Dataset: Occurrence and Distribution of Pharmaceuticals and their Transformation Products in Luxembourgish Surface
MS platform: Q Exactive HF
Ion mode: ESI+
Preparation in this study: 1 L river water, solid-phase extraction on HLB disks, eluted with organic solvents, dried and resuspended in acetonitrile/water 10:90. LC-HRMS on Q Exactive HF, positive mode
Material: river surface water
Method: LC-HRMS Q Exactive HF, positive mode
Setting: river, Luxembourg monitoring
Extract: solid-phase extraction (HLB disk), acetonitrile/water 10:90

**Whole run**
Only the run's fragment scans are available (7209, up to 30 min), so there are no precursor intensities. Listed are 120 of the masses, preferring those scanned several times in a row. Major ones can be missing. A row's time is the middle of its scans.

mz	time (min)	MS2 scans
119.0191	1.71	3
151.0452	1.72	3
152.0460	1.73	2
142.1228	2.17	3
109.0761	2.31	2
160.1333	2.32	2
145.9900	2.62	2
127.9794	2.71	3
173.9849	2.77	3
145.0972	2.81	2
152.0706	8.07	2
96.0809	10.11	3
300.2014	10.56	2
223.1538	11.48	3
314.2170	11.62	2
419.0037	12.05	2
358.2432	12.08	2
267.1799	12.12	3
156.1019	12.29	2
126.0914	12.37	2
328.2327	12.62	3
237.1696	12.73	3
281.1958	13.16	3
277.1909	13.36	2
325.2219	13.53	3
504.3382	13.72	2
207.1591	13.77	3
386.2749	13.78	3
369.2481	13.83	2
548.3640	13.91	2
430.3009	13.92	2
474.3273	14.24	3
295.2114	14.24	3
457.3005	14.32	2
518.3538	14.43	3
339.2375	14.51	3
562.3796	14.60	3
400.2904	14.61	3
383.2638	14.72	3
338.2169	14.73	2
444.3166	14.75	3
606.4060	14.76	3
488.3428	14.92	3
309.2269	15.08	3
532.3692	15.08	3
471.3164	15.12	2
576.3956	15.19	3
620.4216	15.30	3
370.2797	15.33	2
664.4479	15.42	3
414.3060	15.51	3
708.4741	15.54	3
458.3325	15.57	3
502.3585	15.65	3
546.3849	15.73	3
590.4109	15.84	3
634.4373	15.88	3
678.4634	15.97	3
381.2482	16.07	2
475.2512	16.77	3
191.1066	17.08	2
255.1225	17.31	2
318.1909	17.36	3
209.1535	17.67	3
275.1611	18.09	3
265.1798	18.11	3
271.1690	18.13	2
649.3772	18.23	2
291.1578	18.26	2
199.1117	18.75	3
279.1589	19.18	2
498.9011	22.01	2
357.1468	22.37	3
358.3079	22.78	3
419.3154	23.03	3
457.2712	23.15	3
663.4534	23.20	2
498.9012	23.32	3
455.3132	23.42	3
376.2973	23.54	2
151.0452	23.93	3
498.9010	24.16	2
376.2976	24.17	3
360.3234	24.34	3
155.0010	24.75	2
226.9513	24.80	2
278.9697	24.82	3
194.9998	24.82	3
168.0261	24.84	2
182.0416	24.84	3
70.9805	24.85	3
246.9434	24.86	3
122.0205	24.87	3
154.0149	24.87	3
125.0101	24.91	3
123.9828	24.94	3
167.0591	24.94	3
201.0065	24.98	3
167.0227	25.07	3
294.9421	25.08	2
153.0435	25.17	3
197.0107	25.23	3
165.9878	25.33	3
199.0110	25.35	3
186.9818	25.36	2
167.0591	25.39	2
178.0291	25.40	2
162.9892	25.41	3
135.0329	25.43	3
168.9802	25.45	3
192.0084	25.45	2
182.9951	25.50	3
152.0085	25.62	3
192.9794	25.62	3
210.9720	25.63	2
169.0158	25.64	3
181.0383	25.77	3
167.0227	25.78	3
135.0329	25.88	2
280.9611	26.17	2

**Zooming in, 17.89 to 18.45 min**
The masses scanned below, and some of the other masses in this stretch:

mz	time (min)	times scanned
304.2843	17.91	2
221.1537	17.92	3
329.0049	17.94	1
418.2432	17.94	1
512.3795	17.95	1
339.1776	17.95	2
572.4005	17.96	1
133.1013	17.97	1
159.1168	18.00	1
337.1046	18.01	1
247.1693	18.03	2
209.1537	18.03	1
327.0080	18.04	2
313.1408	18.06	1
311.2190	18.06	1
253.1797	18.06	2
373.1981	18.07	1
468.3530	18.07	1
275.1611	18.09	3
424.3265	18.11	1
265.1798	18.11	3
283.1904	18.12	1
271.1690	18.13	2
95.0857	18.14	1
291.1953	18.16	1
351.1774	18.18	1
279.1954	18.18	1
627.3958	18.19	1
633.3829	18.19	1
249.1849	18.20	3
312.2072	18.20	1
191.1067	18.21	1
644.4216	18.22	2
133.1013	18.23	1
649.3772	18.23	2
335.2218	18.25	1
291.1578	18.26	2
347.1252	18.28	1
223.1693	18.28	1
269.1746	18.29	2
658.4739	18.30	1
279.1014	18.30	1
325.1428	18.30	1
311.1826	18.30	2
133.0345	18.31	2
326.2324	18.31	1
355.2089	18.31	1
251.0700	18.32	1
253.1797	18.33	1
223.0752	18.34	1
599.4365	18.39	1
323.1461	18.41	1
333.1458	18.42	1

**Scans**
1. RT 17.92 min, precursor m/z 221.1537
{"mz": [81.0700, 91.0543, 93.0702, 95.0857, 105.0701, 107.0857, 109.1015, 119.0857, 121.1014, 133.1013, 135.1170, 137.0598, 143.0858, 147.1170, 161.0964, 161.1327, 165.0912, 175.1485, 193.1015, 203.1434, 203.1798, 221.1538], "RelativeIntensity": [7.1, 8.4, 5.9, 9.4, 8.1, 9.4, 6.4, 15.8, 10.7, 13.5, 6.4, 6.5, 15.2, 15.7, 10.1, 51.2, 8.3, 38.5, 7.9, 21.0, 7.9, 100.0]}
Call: Composition C14H21O2+; not identified further. (p = 1.00).
Peaks:
81.0700 C6H9+
91.0543 C7H7+
93.0702 C7H9+
95.0857 C7H11+
105.0701 C8H9+
107.0857 C8H11+
109.1015 C8H13+
119.0857 C9H11+
121.1014 C9H13+
133.1013 C10H13+
135.1170 C10H15+
137.0598 C8H9O2+
143.0858 C11H11+
147.1170 C11H15+
161.0964 C11H13O+
161.1327 C12H17+
165.0912 C10H13O2+
175.1485 C13H19+
203.1434 C14H19O+
221.1538 precursor

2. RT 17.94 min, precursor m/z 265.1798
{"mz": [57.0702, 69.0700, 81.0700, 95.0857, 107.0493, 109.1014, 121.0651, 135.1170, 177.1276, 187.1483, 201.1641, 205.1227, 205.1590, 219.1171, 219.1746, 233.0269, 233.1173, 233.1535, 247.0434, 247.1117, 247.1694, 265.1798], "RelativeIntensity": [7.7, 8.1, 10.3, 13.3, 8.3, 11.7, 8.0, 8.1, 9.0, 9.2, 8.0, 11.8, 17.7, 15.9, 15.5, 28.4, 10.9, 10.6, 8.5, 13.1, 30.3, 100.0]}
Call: Composition C16H25O3+; not identified further. (p = 1.00).
Peaks:
57.0702 C4H9+
69.0700 C5H9+
81.0700 C6H9+
95.0857 C7H11+
107.0493 C7H7O+
109.1014 C8H13+
121.0651 C8H9O+
135.1170 C10H15+
177.1276 C12H17O+
187.1483 C14H19+
201.1641 C15H21+
205.1227 C13H17O2+
205.1590 C14H21O+
219.1746 C15H23O+
233.1535 C15H21O2+
247.1694 C16H23O2+
265.1798 precursor

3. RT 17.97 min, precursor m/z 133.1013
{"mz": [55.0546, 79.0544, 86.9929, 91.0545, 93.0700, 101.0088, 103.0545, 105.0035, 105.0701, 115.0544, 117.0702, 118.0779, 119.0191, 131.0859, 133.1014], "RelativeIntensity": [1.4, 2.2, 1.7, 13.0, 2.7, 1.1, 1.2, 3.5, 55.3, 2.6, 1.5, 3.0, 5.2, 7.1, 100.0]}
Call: Composition C10H13+; not identified further. (p = 1.00).
Peaks:
91.0545 C7H7+
93.0700 C7H9+
105.0701 C8H9+
133.1014 precursor

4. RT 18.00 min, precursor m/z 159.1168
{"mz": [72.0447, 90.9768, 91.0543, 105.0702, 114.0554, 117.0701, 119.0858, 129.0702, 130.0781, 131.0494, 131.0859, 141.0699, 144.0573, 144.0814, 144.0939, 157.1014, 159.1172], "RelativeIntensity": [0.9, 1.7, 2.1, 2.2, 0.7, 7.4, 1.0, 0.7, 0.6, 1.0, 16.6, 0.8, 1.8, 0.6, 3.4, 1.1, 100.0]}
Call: Composition C12H15+; not identified further. (p = 1.00).
Peaks:
91.0543 C7H7+
105.0702 C8H9+
117.0701 C9H9+
119.0858 C9H11+
129.0702 C10H9+
131.0859 C10H11+
144.0939 C11H12+•
159.1172 precursor

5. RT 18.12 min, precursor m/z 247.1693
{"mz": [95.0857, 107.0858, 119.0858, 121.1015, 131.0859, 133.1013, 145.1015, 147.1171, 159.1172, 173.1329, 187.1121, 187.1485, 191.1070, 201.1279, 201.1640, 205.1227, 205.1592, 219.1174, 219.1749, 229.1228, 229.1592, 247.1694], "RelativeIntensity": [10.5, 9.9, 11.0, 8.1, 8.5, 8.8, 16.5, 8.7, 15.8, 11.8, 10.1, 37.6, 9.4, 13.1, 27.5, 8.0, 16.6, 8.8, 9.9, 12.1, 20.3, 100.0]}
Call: Composition C16H23O2+; not identified further. (p = 0.99).
Peaks:
95.0857 C7H11+
107.0858 C8H11+
119.0858 C9H11+
121.1015 C9H13+
131.0859 C10H11+
133.1013 C10H13+
145.1015 C11H13+
147.1171 C11H15+
159.1172 C12H15+
173.1329 C13H17+
187.1121 C13H15O+
187.1485 C14H19+
191.1070 C12H15O2+
201.1279 C14H17O+
201.1640 C15H21+
205.1227 C13H17O2+
205.1592 C14H21O+
219.1749 C15H23O+
229.1592 C16H21O+
247.1694 precursor

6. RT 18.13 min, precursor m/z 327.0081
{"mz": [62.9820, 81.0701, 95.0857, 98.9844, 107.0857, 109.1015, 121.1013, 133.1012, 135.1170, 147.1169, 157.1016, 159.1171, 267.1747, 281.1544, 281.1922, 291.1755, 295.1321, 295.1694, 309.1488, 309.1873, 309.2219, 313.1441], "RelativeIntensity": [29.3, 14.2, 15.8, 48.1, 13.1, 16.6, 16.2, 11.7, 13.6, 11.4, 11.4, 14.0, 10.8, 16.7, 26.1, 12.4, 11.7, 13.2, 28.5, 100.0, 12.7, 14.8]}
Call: Ion formula probably C9H19Cl3O4P+.

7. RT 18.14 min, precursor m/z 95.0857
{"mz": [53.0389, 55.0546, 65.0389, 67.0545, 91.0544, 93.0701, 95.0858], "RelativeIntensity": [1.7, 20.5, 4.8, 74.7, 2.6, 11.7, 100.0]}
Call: Composition C7H11+; not identified further. (p = 1.00).
Peaks:
55.0546 C4H7+
65.0389 C5H5+
67.0545 C5H7+
95.0858 precursor

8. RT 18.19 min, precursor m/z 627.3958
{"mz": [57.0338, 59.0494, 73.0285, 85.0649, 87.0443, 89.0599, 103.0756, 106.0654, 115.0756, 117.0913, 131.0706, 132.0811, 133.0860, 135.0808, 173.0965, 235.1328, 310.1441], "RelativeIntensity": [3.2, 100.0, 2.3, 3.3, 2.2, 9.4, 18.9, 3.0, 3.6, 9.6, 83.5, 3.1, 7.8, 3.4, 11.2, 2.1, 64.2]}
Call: Composition C30H59O13+; not identified further. (p = 0.91).
Peaks:
59.0494 C3H7O+
89.0599 C4H9O2+
103.0756 C5H11O2+
117.0913 C6H13O2+
131.0706 C6H11O3+
133.0860 C6H13O3+
173.0965 C12H13O+

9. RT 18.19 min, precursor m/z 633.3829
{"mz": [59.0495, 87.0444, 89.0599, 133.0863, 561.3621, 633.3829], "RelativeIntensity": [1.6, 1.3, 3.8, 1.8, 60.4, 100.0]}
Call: Ion formula probably C30H58NaO12+. (p = 0.51).
Peaks:
89.0599 C4H9O2+
633.3829 precursor

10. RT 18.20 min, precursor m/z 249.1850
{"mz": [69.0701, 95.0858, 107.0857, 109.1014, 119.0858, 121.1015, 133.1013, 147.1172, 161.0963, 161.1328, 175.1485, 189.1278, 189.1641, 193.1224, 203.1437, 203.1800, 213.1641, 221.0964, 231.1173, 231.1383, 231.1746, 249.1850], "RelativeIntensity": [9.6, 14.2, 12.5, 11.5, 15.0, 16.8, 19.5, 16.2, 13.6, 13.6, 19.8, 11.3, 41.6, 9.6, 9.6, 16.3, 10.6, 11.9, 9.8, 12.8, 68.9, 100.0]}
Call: Composition C16H25O2+; not identified further. (p = 1.00).
Peaks:
69.0701 C5H9+
95.0858 C7H11+
107.0857 C8H11+
109.1014 C8H13+
119.0858 C9H11+
121.1015 C9H13+
133.1013 C10H13+
147.1172 C11H15+
161.0963 C11H13O+
161.1328 C12H17+
175.1485 C13H19+
189.1278 C13H17O+
189.1641 C14H21+
193.1224 C12H17O2+
203.1437 C14H19O+
203.1800 C15H23+
213.1641 C16H21+
231.1746 C16H23O+
249.1850 precursor

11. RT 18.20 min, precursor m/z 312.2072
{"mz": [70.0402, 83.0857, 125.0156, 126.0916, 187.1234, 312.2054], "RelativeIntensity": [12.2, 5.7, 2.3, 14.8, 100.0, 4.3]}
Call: Composition C19H26N3O+; not identified further. (p = 0.99).
Peaks:
83.0857 C6H11+
126.0916 C7H12NO+
187.1234 C12H15N2+
312.2054 precursor

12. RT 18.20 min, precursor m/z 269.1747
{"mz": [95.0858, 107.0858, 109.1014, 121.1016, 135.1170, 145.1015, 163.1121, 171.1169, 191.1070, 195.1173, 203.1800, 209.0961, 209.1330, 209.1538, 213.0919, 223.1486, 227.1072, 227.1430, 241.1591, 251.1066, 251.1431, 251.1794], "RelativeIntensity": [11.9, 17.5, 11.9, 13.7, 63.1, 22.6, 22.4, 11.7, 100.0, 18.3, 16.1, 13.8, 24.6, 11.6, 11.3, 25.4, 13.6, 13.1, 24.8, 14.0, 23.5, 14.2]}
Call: Composition C15H25O4+; not identified further. Another ion of the same compound would help confirm this. (p = 0.93).
Peaks:
95.0858 C7H11+
107.0858 C8H11+
109.1014 C8H13+
121.1016 C9H13+
135.1170 C10H15+
145.1015 C11H13+
163.1121 C11H15O+
171.1169 C13H15+
191.1070 C12H15O2+
209.1538 C13H21O2+

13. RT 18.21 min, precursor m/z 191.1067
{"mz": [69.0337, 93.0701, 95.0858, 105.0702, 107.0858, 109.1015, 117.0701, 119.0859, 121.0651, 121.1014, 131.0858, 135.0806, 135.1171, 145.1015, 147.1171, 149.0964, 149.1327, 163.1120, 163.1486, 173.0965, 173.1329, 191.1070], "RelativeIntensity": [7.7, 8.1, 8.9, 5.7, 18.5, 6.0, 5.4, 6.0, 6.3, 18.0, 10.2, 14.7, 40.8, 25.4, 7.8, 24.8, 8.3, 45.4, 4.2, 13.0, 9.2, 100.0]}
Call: Composition C12H15O2+; not identified further. (p = 1.00).
Peaks:
69.0337 C4H5O+
93.0701 C7H9+
95.0858 C7H11+
105.0702 C8H9+
107.0858 C8H11+
109.1015 C8H13+
117.0701 C9H9+
119.0859 C9H11+
121.0651 C8H9O+
121.1014 C9H13+
131.0858 C10H11+
135.0806 C9H11O+
135.1171 C10H15+
145.1015 C11H13+
147.1171 C11H15+
149.0964 C10H13O+
163.1120 C11H15O+
173.0965 C12H13O+
191.1070 precursor

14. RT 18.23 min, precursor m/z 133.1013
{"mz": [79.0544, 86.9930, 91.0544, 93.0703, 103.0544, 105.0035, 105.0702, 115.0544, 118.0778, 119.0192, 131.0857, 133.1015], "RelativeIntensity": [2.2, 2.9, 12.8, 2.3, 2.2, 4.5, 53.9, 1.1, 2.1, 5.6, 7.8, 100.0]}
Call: Composition C10H13+; not identified further. (p = 1.00).
Peaks:
79.0544 C6H7+
91.0544 C7H7+
93.0703 C7H9+
103.0544 C8H7+
105.0702 C8H9+
133.1015 precursor

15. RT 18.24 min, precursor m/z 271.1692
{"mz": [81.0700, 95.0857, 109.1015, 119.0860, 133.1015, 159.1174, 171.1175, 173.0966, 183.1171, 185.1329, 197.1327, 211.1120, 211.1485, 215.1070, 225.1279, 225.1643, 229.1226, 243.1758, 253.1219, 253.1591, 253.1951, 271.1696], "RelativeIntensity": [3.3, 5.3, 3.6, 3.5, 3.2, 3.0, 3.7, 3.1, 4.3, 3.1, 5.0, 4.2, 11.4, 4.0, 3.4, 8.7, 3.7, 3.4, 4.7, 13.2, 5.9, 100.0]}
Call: Composition C18H23O2+; not identified further. (p = 1.00).
Peaks:
81.0700 C6H9+
95.0857 C7H11+
109.1015 C8H13+
119.0860 C9H11+
133.1015 C10H13+
159.1174 C12H15+
171.1175 C13H15+
173.0966 C12H13O+
183.1171 C14H15+
185.1329 C14H17+
197.1327 C15H17+
211.1120 C15H15O+
211.1485 C16H19+
215.1070 C14H15O2+
225.1279 C16H17O+
225.1643 C17H21+
229.1226 C15H17O2+
243.1758 C17H23O+
253.1591 C18H21O+
271.1696 precursor

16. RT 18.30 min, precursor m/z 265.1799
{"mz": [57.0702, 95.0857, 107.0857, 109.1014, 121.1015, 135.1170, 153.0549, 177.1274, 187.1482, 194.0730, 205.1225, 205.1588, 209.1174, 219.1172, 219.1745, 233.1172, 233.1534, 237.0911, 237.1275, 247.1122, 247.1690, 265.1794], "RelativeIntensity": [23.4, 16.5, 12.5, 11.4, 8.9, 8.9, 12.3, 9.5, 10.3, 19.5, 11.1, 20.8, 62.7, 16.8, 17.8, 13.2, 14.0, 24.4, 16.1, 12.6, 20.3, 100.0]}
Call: Composition C16H25O3+; not identified further. (p = 0.98).
Peaks:
57.0702 C4H9+
95.0857 C7H11+
107.0857 C8H11+
109.1014 C8H13+
121.1015 C9H13+
135.1170 C10H15+
153.0549 C8H9O3+
177.1274 C12H17O+
187.1482 C14H19+
205.1225 C13H17O2+
205.1588 C14H21O+
209.1174 C12H17O3+
219.1745 C15H23O+
233.1534 C15H21O2+
247.1690 C16H23O2+
265.1794 precursor

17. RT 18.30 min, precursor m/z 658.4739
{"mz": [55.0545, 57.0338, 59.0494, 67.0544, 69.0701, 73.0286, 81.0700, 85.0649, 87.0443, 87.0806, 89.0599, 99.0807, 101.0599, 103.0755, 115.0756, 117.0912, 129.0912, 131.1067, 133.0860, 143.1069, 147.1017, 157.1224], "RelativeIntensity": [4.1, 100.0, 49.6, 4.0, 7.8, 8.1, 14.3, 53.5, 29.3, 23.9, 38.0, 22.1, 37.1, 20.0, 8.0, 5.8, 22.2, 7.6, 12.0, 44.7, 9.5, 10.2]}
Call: Ion C32H68NO12+, likely [M+NH4]+ of C32H64O12; structure open. (p = 0.98).
Peaks:
55.0545 C4H7+
57.0338 C3H5O+
59.0494 C3H7O+
69.0701 C5H9+
73.0286 C3H5O2+
81.0700 C6H9+
85.0649 C5H9O+
87.0443 C4H7O2+
87.0806 C5H11O+
89.0599 C4H9O2+
99.0807 C6H11O+
101.0599 C5H9O2+
103.0755 C5H11O2+
115.0756 C6H11O2+
117.0912 C6H13O2+
129.0912 C7H13O2+
131.1067 C7H15O2+
133.0860 C6H13O3+
143.1069 C8H15O2+
147.1017 C7H15O3+
157.1224 C9H17O2+

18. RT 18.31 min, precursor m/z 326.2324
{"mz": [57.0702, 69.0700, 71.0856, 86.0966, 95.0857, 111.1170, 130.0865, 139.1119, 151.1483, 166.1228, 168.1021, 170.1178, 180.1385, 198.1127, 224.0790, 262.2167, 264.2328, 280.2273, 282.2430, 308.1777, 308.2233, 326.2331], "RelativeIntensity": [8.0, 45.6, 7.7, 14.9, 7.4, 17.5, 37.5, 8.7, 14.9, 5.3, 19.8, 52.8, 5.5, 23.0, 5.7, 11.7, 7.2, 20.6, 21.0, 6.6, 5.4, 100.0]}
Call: Composition C18H32NO4+; not identified further. (p = 0.98).
Peaks:
57.0702 C4H9+
69.0700 C5H9+
71.0856 C5H11+
86.0966 C5H12N+
95.0857 C7H11+
111.1170 C8H15+
130.0865 C6H12NO2+
139.1119 C9H15O+
151.1483 C11H19+
166.1228 C10H16NO+
168.1021 C9H14NO2+
170.1178 C9H16NO2+
180.1385 C11H18NO+
198.1127 C10H16NO3+
262.2167 C17H28NO+
264.2328 C17H30NO+
280.2273 C17H30NO2+
282.2430 C17H32NO2+
308.2233 C18H30NO3+
326.2331 precursor

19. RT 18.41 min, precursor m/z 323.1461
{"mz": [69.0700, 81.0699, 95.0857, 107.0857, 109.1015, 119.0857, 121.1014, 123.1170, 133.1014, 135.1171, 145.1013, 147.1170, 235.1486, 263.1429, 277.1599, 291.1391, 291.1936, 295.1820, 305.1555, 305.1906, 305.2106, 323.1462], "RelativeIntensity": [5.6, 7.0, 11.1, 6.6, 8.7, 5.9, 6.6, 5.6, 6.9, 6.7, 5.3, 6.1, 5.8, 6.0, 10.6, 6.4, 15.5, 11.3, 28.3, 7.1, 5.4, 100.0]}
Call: Ion formula probably C15H24NaO6+. A better scan would help confirm this.

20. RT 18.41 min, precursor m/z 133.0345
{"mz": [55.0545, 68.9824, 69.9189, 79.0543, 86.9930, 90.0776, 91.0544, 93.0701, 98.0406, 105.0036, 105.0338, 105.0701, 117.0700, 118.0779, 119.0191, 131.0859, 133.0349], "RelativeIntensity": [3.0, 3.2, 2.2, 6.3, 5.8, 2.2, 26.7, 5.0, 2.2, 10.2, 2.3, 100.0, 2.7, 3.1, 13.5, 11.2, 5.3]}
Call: Reads as magnesium adduct ion (MgC3H9O4+). A better scan would help confirm this. (p = 0.81)

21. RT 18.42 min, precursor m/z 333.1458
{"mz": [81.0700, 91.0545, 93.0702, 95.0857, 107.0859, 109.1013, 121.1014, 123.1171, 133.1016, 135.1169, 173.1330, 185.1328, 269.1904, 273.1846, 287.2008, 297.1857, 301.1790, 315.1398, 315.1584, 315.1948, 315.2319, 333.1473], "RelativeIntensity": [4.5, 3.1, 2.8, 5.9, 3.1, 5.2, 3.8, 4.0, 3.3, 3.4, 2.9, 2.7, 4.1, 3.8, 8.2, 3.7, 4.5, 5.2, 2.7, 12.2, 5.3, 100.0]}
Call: Composition C20H22NaO3+; not identified further. Another ion of the same compound would help confirm this. (p = 0.97).
Peaks:
81.0700 C6H9+
91.0545 C7H7+
93.0702 C7H9+
95.0857 C7H11+
107.0859 C8H11+
109.1013 C8H13+
121.1014 C9H13+
123.1171 C9H15+
133.1016 C10H13+
135.1169 C10H15+
173.1330 C13H17+
185.1328 C14H17+
333.1473 precursor

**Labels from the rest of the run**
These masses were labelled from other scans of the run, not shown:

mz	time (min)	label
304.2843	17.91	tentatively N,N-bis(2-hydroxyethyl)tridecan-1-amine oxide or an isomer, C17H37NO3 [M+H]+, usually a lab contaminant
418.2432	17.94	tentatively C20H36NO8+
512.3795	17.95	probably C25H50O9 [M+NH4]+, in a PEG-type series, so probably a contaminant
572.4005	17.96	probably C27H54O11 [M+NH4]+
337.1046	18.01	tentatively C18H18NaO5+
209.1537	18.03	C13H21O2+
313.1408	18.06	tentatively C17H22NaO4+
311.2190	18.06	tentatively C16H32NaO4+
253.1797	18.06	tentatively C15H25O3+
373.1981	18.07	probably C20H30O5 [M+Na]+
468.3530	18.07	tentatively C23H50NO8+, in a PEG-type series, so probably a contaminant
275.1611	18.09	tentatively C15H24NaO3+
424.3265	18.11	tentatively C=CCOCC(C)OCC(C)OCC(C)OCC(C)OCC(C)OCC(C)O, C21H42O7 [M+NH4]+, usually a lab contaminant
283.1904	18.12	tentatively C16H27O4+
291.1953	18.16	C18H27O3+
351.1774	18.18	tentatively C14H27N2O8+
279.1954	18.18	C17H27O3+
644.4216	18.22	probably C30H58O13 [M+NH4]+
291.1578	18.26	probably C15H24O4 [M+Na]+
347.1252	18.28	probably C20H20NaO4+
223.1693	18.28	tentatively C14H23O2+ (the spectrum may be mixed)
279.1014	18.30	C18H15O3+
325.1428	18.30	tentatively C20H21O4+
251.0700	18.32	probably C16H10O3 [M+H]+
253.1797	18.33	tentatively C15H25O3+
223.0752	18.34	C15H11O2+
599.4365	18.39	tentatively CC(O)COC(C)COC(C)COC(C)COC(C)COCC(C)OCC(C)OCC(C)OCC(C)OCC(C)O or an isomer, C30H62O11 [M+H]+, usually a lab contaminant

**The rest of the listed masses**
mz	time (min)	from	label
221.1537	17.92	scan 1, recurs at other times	C14H21O2+ (perhaps background, or a peak's tail)
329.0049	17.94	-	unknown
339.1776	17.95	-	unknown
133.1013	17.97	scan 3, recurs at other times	C10H13+ (perhaps background, or a peak's tail)
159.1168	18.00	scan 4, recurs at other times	C12H15+ (perhaps background, or a peak's tail)
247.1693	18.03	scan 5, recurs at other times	C16H23O2+ (perhaps background, or a peak's tail)
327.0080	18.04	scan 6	tentatively C9H19Cl3O4P+
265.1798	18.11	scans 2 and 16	C16H25O3+
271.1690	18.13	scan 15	C18H23O2+
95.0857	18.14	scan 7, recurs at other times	C7H11+ (perhaps background, or a peak's tail)
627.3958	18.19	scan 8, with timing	probably [M+H]+ of the molecule that gives 644.4216 (C30H58O13)
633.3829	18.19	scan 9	tentatively C30H58NaO12+
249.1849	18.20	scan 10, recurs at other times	C16H25O2+ (perhaps background, or a peak's tail)
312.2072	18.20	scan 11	C19H26N3O+
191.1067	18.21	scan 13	C12H15O2+
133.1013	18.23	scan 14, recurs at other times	C10H13+ (perhaps background, or a peak's tail)
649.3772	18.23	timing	probably [M+Na]+ of the molecule that gives 644.4216 (C30H58O13)
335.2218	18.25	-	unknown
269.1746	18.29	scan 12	probably C15H25O4+
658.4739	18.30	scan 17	probably C32H64O12 [M+NH4]+
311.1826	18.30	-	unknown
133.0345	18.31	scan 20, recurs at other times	probably a magnesium adduct ion (perhaps background, or a peak's tail)
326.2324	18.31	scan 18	C18H32NO4+
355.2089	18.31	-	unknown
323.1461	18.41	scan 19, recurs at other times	tentatively C15H24NaO6+ (perhaps background, or a peak's tail)
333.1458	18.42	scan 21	probably C20H22NaO3+

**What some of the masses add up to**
- At 18.22 min, 3 masses probably come from one molecule, C30H58O13: 644.4216 [M+NH4]+, 627.3958 [M+H]+ and 649.3772 [M+Na]+.